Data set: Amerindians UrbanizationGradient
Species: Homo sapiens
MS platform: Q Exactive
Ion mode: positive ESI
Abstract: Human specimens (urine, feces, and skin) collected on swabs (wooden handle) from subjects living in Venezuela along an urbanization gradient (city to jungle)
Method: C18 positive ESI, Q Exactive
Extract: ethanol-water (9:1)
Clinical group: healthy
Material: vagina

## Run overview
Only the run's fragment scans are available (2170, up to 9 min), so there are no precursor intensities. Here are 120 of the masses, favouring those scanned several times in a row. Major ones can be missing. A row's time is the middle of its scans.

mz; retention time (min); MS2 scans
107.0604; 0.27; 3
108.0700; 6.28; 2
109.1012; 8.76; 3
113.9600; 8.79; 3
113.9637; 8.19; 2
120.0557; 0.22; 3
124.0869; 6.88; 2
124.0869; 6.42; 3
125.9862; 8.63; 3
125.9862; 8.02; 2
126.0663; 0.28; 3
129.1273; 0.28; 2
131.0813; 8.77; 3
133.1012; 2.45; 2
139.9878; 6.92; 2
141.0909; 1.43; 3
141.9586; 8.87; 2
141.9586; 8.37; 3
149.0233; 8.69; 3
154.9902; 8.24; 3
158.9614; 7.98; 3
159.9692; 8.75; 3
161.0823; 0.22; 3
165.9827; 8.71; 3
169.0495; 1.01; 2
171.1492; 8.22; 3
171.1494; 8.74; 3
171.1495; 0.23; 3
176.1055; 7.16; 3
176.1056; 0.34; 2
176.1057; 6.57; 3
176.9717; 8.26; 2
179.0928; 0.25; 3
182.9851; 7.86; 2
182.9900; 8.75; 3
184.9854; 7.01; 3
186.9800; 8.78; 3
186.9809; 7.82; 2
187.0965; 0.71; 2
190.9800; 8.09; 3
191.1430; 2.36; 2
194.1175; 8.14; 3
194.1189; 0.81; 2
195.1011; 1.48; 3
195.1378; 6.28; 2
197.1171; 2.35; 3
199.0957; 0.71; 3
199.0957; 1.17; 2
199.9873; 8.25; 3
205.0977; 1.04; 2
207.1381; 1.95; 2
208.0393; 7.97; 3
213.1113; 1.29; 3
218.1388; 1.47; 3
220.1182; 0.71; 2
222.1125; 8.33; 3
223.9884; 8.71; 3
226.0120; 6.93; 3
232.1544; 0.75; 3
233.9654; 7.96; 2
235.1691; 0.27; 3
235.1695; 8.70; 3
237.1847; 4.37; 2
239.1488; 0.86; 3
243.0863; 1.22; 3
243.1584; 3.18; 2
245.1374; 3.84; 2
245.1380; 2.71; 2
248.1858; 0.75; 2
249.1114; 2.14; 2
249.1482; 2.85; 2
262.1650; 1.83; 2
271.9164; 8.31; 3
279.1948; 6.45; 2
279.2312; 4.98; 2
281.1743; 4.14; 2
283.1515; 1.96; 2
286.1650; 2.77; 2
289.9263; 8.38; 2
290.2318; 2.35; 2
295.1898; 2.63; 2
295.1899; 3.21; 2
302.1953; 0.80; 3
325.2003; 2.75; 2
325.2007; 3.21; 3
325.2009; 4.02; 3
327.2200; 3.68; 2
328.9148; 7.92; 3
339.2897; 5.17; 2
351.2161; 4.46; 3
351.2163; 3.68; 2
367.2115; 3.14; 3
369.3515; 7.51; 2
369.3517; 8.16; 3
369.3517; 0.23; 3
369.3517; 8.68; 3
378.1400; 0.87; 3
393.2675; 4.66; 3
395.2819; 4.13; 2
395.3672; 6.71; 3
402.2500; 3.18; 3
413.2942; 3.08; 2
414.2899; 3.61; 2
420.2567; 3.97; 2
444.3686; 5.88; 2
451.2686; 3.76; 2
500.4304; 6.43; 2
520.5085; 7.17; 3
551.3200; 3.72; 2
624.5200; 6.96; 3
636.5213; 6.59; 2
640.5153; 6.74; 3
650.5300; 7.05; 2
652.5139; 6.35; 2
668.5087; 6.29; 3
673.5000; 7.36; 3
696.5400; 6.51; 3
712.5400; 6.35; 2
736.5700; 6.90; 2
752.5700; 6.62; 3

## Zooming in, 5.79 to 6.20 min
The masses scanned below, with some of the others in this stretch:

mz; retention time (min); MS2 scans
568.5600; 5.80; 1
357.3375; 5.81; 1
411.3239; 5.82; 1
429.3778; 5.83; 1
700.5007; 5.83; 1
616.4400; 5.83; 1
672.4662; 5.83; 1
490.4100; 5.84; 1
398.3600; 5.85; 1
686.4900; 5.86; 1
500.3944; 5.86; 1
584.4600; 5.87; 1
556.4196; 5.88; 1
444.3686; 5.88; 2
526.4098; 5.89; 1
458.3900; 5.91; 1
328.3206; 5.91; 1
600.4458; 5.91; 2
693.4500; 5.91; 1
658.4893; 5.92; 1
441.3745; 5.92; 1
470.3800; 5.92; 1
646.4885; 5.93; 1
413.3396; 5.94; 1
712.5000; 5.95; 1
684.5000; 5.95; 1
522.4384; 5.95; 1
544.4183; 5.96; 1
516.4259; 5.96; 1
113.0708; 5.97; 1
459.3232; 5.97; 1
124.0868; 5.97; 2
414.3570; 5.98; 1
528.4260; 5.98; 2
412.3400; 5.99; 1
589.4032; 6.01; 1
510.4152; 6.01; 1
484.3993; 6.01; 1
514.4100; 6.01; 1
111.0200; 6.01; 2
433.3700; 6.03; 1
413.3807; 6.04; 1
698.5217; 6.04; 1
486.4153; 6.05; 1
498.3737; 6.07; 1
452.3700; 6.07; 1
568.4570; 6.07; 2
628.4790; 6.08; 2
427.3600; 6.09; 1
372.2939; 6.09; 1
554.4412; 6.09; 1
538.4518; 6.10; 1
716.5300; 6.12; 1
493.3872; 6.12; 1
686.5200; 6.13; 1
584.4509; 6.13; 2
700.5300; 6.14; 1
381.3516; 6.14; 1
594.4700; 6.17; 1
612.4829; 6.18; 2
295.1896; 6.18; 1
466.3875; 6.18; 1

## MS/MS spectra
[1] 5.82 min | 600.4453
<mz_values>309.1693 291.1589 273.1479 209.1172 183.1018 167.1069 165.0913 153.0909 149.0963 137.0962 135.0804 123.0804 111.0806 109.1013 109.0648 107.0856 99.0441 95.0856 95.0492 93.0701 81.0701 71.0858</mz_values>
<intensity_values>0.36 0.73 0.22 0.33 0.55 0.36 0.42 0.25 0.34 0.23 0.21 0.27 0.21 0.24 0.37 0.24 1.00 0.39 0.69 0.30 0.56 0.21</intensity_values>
Ion C33H62NO8+, likely [M+NH4]+ of C33H58O8; structure open. Confidence 0.80.
Peak formulas, by exact mass:
71.0858: C5H11+
81.0701: C6H9+
93.0701: C7H9+
95.0492: C6H7O+
95.0856: C7H11+
99.0441: C5H7O2+
107.0856: C8H11+
109.0648: C7H9O+
109.1013: C8H13+
111.0806: C7H11O+
137.0962: C9H13O+
153.0909: C9H13O2+
165.0913: C10H13O2+
167.1069: C10H15O2+
183.1018: C10H15O3+
209.1172: C12H17O3+
273.1479: C17H21O3+
291.1589: C17H23O4+
309.1693: C17H25O5+

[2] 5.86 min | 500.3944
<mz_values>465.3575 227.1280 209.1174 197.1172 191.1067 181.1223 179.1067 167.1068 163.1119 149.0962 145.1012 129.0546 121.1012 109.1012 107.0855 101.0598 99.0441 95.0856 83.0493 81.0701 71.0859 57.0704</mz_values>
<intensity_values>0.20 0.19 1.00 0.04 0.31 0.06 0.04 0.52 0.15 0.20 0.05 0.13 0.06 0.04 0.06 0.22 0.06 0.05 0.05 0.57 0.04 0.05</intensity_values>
The ion is C28H54NO6+. Confidence 1.00.
Peak formulas, by exact mass:
57.0704: C4H9+
71.0859: C5H11+
81.0701: C6H9+
83.0493: C5H7O+
95.0856: C7H11+
99.0441: C5H7O2+
101.0598: C5H9O2+
107.0855: C8H11+
109.1012: C8H13+
129.0546: C6H9O3+
145.1012: C11H13+
163.1119: C11H15O+
167.1068: C10H15O2+
179.1067: C11H15O2+
181.1223: C11H17O2+
191.1067: C12H15O2+
197.1172: C11H17O3+
209.1174: C12H17O3+
227.1280: C12H19O4+
465.3575: C28H49O5+ (H2O + NH3 lost)

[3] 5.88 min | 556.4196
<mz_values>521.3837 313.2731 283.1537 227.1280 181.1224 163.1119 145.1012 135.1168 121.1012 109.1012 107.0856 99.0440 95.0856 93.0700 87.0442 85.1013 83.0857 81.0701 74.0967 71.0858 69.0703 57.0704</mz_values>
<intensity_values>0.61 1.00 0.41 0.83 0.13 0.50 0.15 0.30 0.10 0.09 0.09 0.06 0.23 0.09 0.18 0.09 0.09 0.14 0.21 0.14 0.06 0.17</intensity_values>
The ion is C31H58NO7+. Confidence 0.99. Class: Glycerolipids.
Peak formulas, by exact mass:
57.0704: C4H9+
69.0703: C5H9+
71.0858: C5H11+
81.0701: C6H9+
83.0857: C6H11+
85.1013: C6H13+
87.0442: C4H7O2+
93.0700: C7H9+
95.0856: C7H11+
99.0440: C5H7O2+
107.0856: C8H11+
109.1012: C8H13+
135.1168: C10H15+
145.1012: C11H13+
163.1119: C11H15O+
181.1224: C11H17O2+
227.1280: C12H19O4+
283.1537: C15H23O5+
313.2731: C19H37O3+
521.3837: C31H53O6+ (H2O + NH3 lost)

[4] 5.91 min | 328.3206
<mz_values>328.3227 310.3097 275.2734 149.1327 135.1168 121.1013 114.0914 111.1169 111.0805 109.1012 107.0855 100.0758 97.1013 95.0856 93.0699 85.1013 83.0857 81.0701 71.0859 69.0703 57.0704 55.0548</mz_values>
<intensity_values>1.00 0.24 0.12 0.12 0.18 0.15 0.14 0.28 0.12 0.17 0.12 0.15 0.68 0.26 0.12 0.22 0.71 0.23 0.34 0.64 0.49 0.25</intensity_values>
The ion is C20H42NO2+. Confidence 1.00. Class: Fatty Acyls.
Peak formulas, by exact mass:
55.0548: C4H7+
57.0704: C4H9+
69.0703: C5H9+
71.0859: C5H11+
81.0701: C6H9+
83.0857: C6H11+
85.1013: C6H13+
93.0699: C7H9+
95.0856: C7H11+
97.1013: C7H13+
100.0758: C5H10NO+
107.0855: C8H11+
109.1012: C8H13+
111.0805: C7H11O+
111.1169: C8H15+
114.0914: C6H12NO+
135.1168: C10H15+
149.1327: C11H17+
275.2734: C20H35+ (2 H2O + NH3 lost)
310.3097: C20H40NO+ (H2O lost)
328.3227: C20H42NO2+ (precursor)

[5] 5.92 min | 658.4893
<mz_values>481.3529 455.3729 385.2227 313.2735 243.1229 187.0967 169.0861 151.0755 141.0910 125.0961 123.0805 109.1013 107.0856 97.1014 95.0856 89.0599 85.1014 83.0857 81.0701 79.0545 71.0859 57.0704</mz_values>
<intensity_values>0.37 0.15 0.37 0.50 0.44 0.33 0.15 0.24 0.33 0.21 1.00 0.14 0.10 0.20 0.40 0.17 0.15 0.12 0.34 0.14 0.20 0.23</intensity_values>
Ion C36H68NO9+, likely [M+NH4]+ of C36H64O9; structure open. Confidence 0.97.
Peak formulas, by exact mass:
57.0704: C4H9+
71.0859: C5H11+
79.0545: C6H7+
81.0701: C6H9+
83.0857: C6H11+
85.1014: C6H13+
95.0856: C7H11+
97.1014: C7H13+
107.0856: C8H11+
109.1013: C8H13+
141.0910: C8H13O2+
151.0755: C9H11O2+
169.0861: C9H13O3+
187.0967: C9H15O4+
243.1229: C12H19O5+
313.2735: C19H37O3+
385.2227: C20H33O7+
455.3729: C27H51O5+
481.3529: C28H49O6+ (C8H19NO3 lost)

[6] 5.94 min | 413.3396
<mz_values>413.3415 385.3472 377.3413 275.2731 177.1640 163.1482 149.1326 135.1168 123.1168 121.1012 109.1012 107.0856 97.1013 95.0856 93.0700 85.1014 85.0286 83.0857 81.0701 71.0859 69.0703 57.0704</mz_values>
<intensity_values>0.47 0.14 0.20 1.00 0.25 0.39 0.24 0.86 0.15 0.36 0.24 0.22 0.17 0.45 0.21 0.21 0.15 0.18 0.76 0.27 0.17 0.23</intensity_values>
The ion is C28H45O2+. Confidence 0.96.
Peak formulas, by exact mass:
57.0704: C4H9+
69.0703: C5H9+
71.0859: C5H11+
81.0701: C6H9+
83.0857: C6H11+
85.0286: C4H5O2+
85.1014: C6H13+
93.0700: C7H9+
95.0856: C7H11+
97.1013: C7H13+
107.0856: C8H11+
109.1012: C8H13+
123.1168: C9H15+
135.1168: C10H15+
149.1326: C11H17+
163.1482: C12H19+
177.1640: C13H21+
275.2731: C20H35+ (C8H10O2 lost)
385.3472: C27H45O+ (CO lost)
413.3415: C28H45O2+ (precursor)

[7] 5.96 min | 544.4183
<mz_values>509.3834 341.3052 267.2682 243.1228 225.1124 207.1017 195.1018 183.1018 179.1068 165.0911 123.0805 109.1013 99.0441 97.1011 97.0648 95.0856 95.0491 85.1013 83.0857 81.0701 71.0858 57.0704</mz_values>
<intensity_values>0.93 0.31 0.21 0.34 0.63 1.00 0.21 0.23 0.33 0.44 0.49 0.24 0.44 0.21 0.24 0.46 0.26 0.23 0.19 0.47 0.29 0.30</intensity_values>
Ion C30H58NO7+, likely [M+NH4]+ of C30H54O7; structure open. Confidence 0.98.
Peak formulas, by exact mass:
57.0704: C4H9+
71.0858: C5H11+
81.0701: C6H9+
83.0857: C6H11+
85.1013: C6H13+
95.0491: C6H7O+
95.0856: C7H11+
97.0648: C6H9O+
97.1011: C7H13+
99.0441: C5H7O2+
109.1013: C8H13+
165.0911: C10H13O2+
179.1068: C11H15O2+
183.1018: C10H15O3+
195.1018: C11H15O3+
207.1017: C12H15O3+
225.1124: C12H17O4+
243.1228: C12H19O5+
267.2682: C18H35O+
341.3052: C21H41O3+
509.3834: C30H53O6+ (H2O + NH3 lost)

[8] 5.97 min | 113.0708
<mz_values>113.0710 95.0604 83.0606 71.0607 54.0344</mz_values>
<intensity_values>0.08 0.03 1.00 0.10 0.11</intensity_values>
Ion C5H9N2O+, likely [M+H]+ of C5H8N2O; structure open. Confidence 0.92.
Peak formulas, by exact mass:
54.0344: C3H4N+ (C2H5NO lost)
71.0607: C3H7N2+ (C2H2O lost)
83.0606: C4H7N2+ (CH2O lost)
113.0710: C5H9N2O+ (precursor)

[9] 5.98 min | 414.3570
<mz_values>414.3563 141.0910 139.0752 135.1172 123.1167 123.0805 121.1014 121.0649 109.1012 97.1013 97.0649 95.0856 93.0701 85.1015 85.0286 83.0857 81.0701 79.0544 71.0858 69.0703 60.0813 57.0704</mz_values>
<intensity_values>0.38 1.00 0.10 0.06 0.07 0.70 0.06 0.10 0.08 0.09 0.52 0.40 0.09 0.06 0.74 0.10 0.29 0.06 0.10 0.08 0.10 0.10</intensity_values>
Lipid: CAR 17:0 (C24H47NO4, [M+H]+). The spectrum gives chain length, not branching or attachment site.
Peak formulas, by exact mass:
57.0704: C4H9+
60.0813: C3H10N+
69.0703: C5H9+
71.0858: C5H11+
79.0544: C6H7+
81.0701: C6H9+
83.0857: C6H11+
85.0286: C4H5O2+
85.1015: C6H13+
93.0701: C7H9+
95.0856: C7H11+
97.0649: C6H9O+
97.1013: C7H13+
109.1012: C8H13+
121.0649: C8H9O+
123.1167: C9H15+
135.1172: C10H15+
139.0752: C8H11O2+
141.0910: C8H13O2+
414.3563: C24H48NO4+ (precursor)

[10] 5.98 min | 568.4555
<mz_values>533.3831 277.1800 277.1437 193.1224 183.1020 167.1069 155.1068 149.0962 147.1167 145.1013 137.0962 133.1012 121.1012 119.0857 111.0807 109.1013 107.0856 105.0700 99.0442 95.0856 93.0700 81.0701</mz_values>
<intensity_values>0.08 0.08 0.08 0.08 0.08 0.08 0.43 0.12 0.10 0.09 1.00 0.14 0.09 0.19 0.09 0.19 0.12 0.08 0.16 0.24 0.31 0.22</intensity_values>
Best ion formula, uncertain: C33H62NO6+. This scan alone may not settle the call. Confidence 0.73.
Peak formulas, by exact mass:
81.0701: C6H9+
93.0700: C7H9+
95.0856: C7H11+
99.0442: C5H7O2+
105.0700: C8H9+
107.0856: C8H11+
109.1013: C8H13+
111.0807: C7H11O+
119.0857: C9H11+
137.0962: C9H13O+
145.1013: C11H13+
147.1167: C11H15+
155.1068: C9H15O2+
167.1069: C10H15O2+
183.1020: C10H15O3+
193.1224: C12H17O2+
277.1437: C16H21O4+
277.1800: C17H25O3+

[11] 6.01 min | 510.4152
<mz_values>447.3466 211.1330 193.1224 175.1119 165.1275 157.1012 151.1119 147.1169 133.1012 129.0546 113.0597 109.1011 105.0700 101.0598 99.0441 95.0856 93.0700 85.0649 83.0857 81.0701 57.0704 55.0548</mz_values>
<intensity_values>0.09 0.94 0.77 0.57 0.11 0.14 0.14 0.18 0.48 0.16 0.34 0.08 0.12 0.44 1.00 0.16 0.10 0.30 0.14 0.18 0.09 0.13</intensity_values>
Ion C30H56NO5+, likely [M+NH4]+ of C30H52O5; structure open. Confidence 0.92.
Peak formulas, by exact mass:
55.0548: C4H7+
57.0704: C4H9+
81.0701: C6H9+
83.0857: C6H11+
85.0649: C5H9O+
93.0700: C7H9+
95.0856: C7H11+
99.0441: C5H7O2+
101.0598: C5H9O2+
105.0700: C8H9+
109.1011: C8H13+
113.0597: C6H9O2+
129.0546: C6H9O3+
147.1169: C11H15+
151.1119: C10H15O+
157.1012: C12H13+
165.1275: C11H17O+
175.1119: C12H15O+
193.1224: C12H17O2+
211.1330: C12H19O3+
447.3466: C28H47O4+

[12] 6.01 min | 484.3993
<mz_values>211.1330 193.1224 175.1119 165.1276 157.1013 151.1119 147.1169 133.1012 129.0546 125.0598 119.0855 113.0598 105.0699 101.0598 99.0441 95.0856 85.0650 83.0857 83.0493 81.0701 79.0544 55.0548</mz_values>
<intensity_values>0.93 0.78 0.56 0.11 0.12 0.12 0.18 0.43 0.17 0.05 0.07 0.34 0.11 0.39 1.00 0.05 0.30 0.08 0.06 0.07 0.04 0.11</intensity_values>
Ion C28H54NO5+, likely [M+NH4]+ of C28H50O5; structure open. Confidence 0.96.
Peak formulas, by exact mass:
55.0548: C4H7+
79.0544: C6H7+
81.0701: C6H9+
83.0493: C5H7O+
83.0857: C6H11+
85.0650: C5H9O+
95.0856: C7H11+
99.0441: C5H7O2+
101.0598: C5H9O2+
105.0699: C8H9+
113.0598: C6H9O2+
119.0855: C9H11+
125.0598: C7H9O2+
129.0546: C6H9O3+
147.1169: C11H15+
151.1119: C10H15O+
157.1013: C12H13+
165.1276: C11H17O+
175.1119: C12H15O+
193.1224: C12H17O2+
211.1330: C12H19O3+

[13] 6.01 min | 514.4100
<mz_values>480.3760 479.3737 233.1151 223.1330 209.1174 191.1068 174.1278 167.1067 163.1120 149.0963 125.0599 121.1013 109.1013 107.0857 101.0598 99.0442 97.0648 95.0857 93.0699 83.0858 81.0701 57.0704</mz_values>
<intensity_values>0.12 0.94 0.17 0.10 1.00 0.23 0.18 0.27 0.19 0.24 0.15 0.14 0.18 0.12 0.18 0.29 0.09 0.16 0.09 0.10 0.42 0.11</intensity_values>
Ion C29H56NO6+, likely [M+NH4]+ of C29H52O6; structure open. Confidence 0.99.
Peak formulas, by exact mass:
57.0704: C4H9+
81.0701: C6H9+
83.0858: C6H11+
93.0699: C7H9+
95.0857: C7H11+
97.0648: C6H9O+
99.0442: C5H7O2+
101.0598: C5H9O2+
107.0857: C8H11+
109.1013: C8H13+
125.0599: C7H9O2+
163.1120: C11H15O+
167.1067: C10H15O2+
174.1278: C12H16N+
191.1068: C12H15O2+
209.1174: C12H17O3+
223.1330: C13H19O3+
479.3737: C29H51O5+ (H2O + NH3 lost)

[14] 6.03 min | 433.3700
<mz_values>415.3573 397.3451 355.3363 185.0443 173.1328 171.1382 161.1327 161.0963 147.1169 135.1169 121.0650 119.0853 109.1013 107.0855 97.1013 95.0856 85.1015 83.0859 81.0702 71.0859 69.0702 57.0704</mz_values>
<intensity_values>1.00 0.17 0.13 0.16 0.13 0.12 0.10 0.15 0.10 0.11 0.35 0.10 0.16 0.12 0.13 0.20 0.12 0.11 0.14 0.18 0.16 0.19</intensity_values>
Best ion formula, uncertain: C28H49O3+. Another ion of the same compound would help confirm this. Confidence 0.55.
Peak formulas, by exact mass:
57.0704: C4H9+
69.0702: C5H9+
71.0859: C5H11+
81.0702: C6H9+
83.0859: C6H11+
85.1015: C6H13+
95.0856: C7H11+
97.1013: C7H13+
107.0855: C8H11+
109.1013: C8H13+
119.0853: C9H11+
121.0650: C8H9O+
135.1169: C10H15+
147.1169: C11H15+
161.0963: C11H13O+
161.1327: C12H17+
171.1382: C10H19O2+
173.1328: C13H17+
355.3363: C26H43+ (C2H6O3 lost)
397.3451: C28H45O+ (2 H2O lost)
415.3573: C28H47O2+ (H2O lost)

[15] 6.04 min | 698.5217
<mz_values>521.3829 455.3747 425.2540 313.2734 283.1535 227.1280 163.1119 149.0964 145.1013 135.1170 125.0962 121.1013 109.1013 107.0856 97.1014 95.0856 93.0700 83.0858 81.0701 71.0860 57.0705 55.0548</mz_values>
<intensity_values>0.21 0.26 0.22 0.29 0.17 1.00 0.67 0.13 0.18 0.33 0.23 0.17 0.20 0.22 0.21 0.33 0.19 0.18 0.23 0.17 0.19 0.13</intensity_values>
Ion C39H72NO9+, likely [M+NH4]+ of C39H68O9; structure open. Confidence 0.99.
Peak formulas, by exact mass:
55.0548: C4H7+
57.0705: C4H9+
71.0860: C5H11+
81.0701: C6H9+
83.0858: C6H11+
93.0700: C7H9+
95.0856: C7H11+
97.1014: C7H13+
107.0856: C8H11+
109.1013: C8H13+
135.1170: C10H15+
145.1013: C11H13+
163.1119: C11H15O+
227.1280: C12H19O4+
283.1535: C15H23O5+
313.2734: C19H37O3+
425.2540: C23H37O7+
455.3747: C27H51O5+
521.3829: C31H53O6+ (C8H19NO3 lost)

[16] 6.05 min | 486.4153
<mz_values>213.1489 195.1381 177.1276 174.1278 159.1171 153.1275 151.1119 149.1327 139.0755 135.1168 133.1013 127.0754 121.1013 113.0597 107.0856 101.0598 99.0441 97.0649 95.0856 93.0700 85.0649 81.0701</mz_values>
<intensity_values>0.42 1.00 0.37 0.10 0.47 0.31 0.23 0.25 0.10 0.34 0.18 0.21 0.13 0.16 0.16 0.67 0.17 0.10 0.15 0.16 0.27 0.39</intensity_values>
Ion C28H56NO5+, likely [M+NH4]+ of C28H52O5; structure open. Confidence 0.93.
Peak formulas, by exact mass:
81.0701: C6H9+
85.0649: C5H9O+
93.0700: C7H9+
95.0856: C7H11+
97.0649: C6H9O+
99.0441: C5H7O2+
101.0598: C5H9O2+
107.0856: C8H11+
113.0597: C6H9O2+
127.0754: C7H11O2+
135.1168: C10H15+
139.0755: C8H11O2+
149.1327: C11H17+
151.1119: C10H15O+
153.1275: C10H17O+
159.1171: C12H15+
174.1278: C12H16N+
177.1276: C12H17O+
195.1381: C12H19O2+
213.1489: C12H21O3+

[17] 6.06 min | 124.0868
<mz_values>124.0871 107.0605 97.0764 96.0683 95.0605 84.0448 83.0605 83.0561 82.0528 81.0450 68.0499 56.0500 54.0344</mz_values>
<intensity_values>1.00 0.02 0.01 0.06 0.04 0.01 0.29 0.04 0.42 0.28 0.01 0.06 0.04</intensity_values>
The ion is C6H10N3+. Confidence 1.00.
Peak formulas, by exact mass:
54.0344: C3H4N+ (C3H6N2 lost)
56.0500: C3H6N+ (C3H4N2 lost)
81.0450: C4H5N2+ (C2H5N lost)
83.0605: C4H7N2+ (C2H3N lost)
95.0605: C5H7N2+ (CH3N lost)
107.0605: C6H7N2+ (NH3 lost)
124.0871: C6H10N3+ (precursor)

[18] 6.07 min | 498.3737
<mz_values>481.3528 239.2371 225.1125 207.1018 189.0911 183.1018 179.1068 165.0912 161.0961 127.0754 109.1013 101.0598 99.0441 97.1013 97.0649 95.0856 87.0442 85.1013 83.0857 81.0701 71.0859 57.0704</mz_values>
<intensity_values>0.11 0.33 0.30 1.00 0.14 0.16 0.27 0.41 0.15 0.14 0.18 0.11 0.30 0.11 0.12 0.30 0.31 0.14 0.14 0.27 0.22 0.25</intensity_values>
Fragments with one fitting formula: 109.1013 C8H13+, 97.1013 C7H13+, 95.0856 C7H11+, 87.0442 C4H7O2+, 85.1013 C6H13+, 83.0857 C6H11+, 81.0701 C6H9+, 71.0859 C5H11+, 57.0704 C4H9+.

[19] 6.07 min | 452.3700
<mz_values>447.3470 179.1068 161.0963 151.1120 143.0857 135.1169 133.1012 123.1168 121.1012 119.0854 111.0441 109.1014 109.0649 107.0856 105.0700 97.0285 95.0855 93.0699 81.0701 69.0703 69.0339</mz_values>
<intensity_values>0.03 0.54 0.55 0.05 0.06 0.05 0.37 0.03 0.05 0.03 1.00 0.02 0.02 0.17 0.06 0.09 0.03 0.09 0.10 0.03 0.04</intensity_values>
Best ion formula, uncertain: C27H50NO4+. Confidence 0.59.
Peak formulas, by exact mass:
69.0339: C4H5O+
81.0701: C6H9+
93.0699: C7H9+
97.0285: C5H5O2+
105.0700: C8H9+
107.0856: C8H11+
111.0441: C6H7O2+
135.1169: C10H15+
143.0857: C11H11+
151.1120: C10H15O+
161.0963: C11H13O+
179.1068: C11H15O2+

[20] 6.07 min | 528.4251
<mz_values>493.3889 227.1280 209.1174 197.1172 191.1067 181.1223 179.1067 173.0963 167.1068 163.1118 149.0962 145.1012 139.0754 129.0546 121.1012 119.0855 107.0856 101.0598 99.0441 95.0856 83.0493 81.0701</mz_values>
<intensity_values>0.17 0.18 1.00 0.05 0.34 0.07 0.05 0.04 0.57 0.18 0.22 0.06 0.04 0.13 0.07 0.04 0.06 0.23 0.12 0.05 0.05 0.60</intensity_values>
Ion C30H58NO6+, likely [M+NH4]+ of C30H54O6; structure open. Confidence 0.96.
Peak formulas, by exact mass:
81.0701: C6H9+
83.0493: C5H7O+
95.0856: C7H11+
99.0441: C5H7O2+
101.0598: C5H9O2+
107.0856: C8H11+
119.0855: C9H11+
129.0546: C6H9O3+
139.0754: C8H11O2+
145.1012: C11H13+
163.1118: C11H15O+
167.1068: C10H15O2+
173.0963: C12H13O+
179.1067: C11H15O2+
181.1223: C11H17O2+
191.1067: C12H15O2+
197.1172: C11H17O3+
209.1174: C12H17O3+
227.1280: C12H19O4+
493.3889: C30H53O5+ (H2O + NH3 lost)

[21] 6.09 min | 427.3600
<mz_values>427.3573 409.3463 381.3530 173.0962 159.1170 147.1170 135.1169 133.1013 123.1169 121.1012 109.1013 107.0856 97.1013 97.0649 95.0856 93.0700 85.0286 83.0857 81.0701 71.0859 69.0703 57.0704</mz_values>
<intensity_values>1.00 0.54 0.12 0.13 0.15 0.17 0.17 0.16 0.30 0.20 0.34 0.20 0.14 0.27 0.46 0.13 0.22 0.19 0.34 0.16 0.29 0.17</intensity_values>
The ion is C29H47O2+. Confidence 0.98. Class: Steroids and steroid derivatives.
Peak formulas, by exact mass:
57.0704: C4H9+
69.0703: C5H9+
71.0859: C5H11+
81.0701: C6H9+
83.0857: C6H11+
85.0286: C4H5O2+
93.0700: C7H9+
95.0856: C7H11+
97.0649: C6H9O+
97.1013: C7H13+
107.0856: C8H11+
109.1013: C8H13+
123.1169: C9H15+
135.1169: C10H15+
147.1170: C11H15+
159.1170: C12H15+
173.0962: C12H13O+
381.3530: C28H45+ (CH2O2 lost)
409.3463: C29H45O+ (H2O lost)
427.3573: C29H47O2+ (precursor)
Chance of each structure for C29H46O2 [M+H]+:
CCC(CCC(C)C1CCC2(C)C1CCC1C2CC(=O)C2=CC(=O)CCC21C)C(C)C (0.07)
CCC(CCC(C)C1CCC2C3=CC(=O)C4CC(=O)CCC4(C)C3CCC21C)C(C)C (in silico) (0.06)
other (0.87)

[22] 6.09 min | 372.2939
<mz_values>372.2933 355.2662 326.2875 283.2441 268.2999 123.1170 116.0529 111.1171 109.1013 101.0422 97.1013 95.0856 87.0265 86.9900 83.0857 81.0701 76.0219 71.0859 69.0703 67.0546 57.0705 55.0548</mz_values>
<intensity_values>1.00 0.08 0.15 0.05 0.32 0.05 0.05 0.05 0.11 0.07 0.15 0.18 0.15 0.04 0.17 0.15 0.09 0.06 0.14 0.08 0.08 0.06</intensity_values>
Ion C21H42NO2S+, likely [M+H]+ of C21H41NO2S; structure open. Confidence 0.92. Class: Carboxylic acids and derivatives.
Peak formulas, by exact mass:
55.0548: C4H7+
57.0705: C4H9+
67.0546: C5H7+
69.0703: C5H9+
71.0859: C5H11+
76.0219: C2H6NS+
81.0701: C6H9+
83.0857: C6H11+
86.9900: C3H3OS+
87.0265: C4H7S+
95.0856: C7H11+
97.1013: C7H13+
101.0422: C5H9S+
109.1013: C8H13+
111.1171: C8H15+
116.0529: C5H10NS+
123.1170: C9H15+
268.2999: C18H38N+ (C3H4O2S lost)
283.2441: C18H35S+ (C3H7NO2 lost)
326.2875: C20H40NS+ (CH2O2 lost)
355.2662: C21H39O2S+ (NH3 lost)
372.2933: C21H42NO2S+ (precursor)
Chance of each structure for C21H41NO2S [M+H]+:
CCCCCCCCCCCCCCCCCC1NC(C(=O)O)CS1 (in silico) (0.20)
other (0.80)

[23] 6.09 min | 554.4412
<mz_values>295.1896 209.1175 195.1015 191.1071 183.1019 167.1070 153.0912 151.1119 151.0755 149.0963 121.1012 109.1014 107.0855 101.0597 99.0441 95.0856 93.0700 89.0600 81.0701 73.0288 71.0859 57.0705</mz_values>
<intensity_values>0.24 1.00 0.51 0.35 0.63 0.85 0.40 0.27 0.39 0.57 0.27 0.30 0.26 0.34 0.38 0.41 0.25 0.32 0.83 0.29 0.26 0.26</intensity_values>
Best ion formula, uncertain: C32H60NO6+. Another ion of the same compound would help confirm this. Confidence 0.73.
Peak formulas, by exact mass:
57.0705: C4H9+
71.0859: C5H11+
73.0288: C3H5O2+
81.0701: C6H9+
93.0700: C7H9+
95.0856: C7H11+
99.0441: C5H7O2+
101.0597: C5H9O2+
107.0855: C8H11+
109.1014: C8H13+
151.0755: C9H11O2+
151.1119: C10H15O+
153.0912: C9H13O2+
167.1070: C10H15O2+
183.1019: C10H15O3+
191.1071: C12H15O2+
195.1015: C11H15O3+
209.1175: C12H17O3+
295.1896: C17H27O4+

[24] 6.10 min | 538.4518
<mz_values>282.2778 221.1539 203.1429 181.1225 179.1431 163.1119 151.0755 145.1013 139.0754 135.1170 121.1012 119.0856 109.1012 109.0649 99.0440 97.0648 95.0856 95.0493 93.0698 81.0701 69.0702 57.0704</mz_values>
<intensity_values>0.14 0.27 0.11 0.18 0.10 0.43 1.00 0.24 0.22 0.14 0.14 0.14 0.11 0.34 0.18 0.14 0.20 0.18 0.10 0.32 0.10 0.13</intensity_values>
Fragments with one fitting formula: 145.1013 C11H13+, 135.1170 C10H15+, 119.0856 C9H11+, 109.1012 C8H13+, 95.0856 C7H11+, 93.0698 C7H9+, 81.0701 C6H9+, 69.0702 C5H9+, 57.0704 C4H9+.

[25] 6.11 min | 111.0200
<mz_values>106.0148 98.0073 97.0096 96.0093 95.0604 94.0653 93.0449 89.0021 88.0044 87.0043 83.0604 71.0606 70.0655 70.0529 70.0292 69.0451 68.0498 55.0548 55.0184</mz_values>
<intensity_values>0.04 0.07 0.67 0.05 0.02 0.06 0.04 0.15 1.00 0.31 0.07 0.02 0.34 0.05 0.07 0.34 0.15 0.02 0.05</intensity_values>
Unknown.

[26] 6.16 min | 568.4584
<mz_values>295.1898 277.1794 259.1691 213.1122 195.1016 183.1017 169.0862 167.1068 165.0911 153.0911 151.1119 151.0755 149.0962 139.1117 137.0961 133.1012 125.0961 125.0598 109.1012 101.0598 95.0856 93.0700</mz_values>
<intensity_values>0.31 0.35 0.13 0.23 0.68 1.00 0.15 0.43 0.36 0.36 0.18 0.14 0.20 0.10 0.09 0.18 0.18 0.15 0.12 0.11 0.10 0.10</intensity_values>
Ion C33H62NO6+, likely [M+NH4]+ of C33H58O6; structure open. Confidence 0.97.
Peak formulas, by exact mass:
93.0700: C7H9+
95.0856: C7H11+
101.0598: C5H9O2+
109.1012: C8H13+
125.0598: C7H9O2+
137.0961: C9H13O+
139.1117: C9H15O+
151.0755: C9H11O2+
151.1119: C10H15O+
153.0911: C9H13O2+
165.0911: C10H13O2+
167.1068: C10H15O2+
169.0862: C9H13O3+
183.1017: C10H15O3+
195.1016: C11H15O3+
213.1122: C11H17O4+
259.1691: C17H23O2+
277.1794: C17H25O3+
295.1898: C17H27O4+

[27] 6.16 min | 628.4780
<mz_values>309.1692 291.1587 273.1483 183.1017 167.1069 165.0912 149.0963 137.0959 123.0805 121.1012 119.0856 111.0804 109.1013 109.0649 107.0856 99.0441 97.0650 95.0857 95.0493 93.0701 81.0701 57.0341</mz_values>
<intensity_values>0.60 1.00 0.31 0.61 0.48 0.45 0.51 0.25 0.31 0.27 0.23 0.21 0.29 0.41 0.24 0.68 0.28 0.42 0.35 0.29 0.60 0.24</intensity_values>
Best ion formula, uncertain: C35H66NO8+. Confidence 0.64.
Peak formulas, by exact mass:
57.0341: C3H5O+
81.0701: C6H9+
93.0701: C7H9+
95.0493: C6H7O+
95.0857: C7H11+
97.0650: C6H9O+
99.0441: C5H7O2+
107.0856: C8H11+
109.0649: C7H9O+
109.1013: C8H13+
111.0804: C7H11O+
119.0856: C9H11+
137.0959: C9H13O+
165.0912: C10H13O2+
167.1069: C10H15O2+
183.1017: C10H15O3+
273.1483: C17H21O3+
291.1587: C17H23O4+
309.1692: C17H25O5+

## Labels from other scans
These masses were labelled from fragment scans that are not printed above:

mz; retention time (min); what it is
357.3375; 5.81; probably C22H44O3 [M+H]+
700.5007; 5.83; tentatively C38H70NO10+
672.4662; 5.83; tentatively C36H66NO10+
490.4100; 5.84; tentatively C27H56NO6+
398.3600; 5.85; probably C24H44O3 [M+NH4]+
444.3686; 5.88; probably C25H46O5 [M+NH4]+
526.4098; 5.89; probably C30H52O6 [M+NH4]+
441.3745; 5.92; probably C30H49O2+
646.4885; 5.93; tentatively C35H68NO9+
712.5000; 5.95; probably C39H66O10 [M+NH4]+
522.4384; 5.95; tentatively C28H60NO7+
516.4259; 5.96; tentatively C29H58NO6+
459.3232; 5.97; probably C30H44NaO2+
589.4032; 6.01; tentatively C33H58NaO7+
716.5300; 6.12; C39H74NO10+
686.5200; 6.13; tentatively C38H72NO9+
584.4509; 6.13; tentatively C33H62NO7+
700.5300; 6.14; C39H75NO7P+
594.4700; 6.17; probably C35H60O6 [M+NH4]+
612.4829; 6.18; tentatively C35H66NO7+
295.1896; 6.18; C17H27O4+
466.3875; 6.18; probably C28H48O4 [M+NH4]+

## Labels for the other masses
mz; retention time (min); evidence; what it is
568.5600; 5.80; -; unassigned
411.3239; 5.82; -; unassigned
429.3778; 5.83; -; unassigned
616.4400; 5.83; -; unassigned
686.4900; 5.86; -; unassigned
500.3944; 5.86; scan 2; C28H54NO6+
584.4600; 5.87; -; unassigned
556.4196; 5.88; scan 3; C31H58NO7+
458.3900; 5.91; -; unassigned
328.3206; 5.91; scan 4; C20H42NO2+
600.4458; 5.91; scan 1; probably C33H58O8 [M+NH4]+
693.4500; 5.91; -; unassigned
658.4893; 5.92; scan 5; probably C36H64O9 [M+NH4]+
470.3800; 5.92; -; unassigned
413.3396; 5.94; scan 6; C28H45O2+
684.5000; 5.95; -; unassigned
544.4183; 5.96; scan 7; probably C30H54O7 [M+NH4]+
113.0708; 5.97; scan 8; probably C5H8N2O [M+H]+
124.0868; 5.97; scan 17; C6H10N3+
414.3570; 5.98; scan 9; CAR 17:0, C24H47NO4 [M+H]+
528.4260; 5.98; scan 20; probably C30H54O6 [M+NH4]+
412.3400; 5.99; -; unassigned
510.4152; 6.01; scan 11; probably C30H52O5 [M+NH4]+
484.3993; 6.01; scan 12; probably C28H50O5 [M+NH4]+
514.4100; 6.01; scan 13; probably C29H52O6 [M+NH4]+
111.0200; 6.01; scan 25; unassigned
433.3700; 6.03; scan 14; tentatively C28H49O3+
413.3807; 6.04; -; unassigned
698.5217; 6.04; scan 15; probably C39H68O9 [M+NH4]+
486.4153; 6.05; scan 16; probably C28H52O5 [M+NH4]+
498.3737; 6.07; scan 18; unassigned
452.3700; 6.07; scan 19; tentatively C27H50NO4+
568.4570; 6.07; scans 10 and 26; probably C33H58O6 [M+NH4]+
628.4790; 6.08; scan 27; tentatively C35H66NO8+
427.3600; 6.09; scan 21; C29H47O2+
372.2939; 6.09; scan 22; probably C21H41NO2S [M+H]+
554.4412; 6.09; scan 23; tentatively C32H60NO6+
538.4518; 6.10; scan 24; unassigned
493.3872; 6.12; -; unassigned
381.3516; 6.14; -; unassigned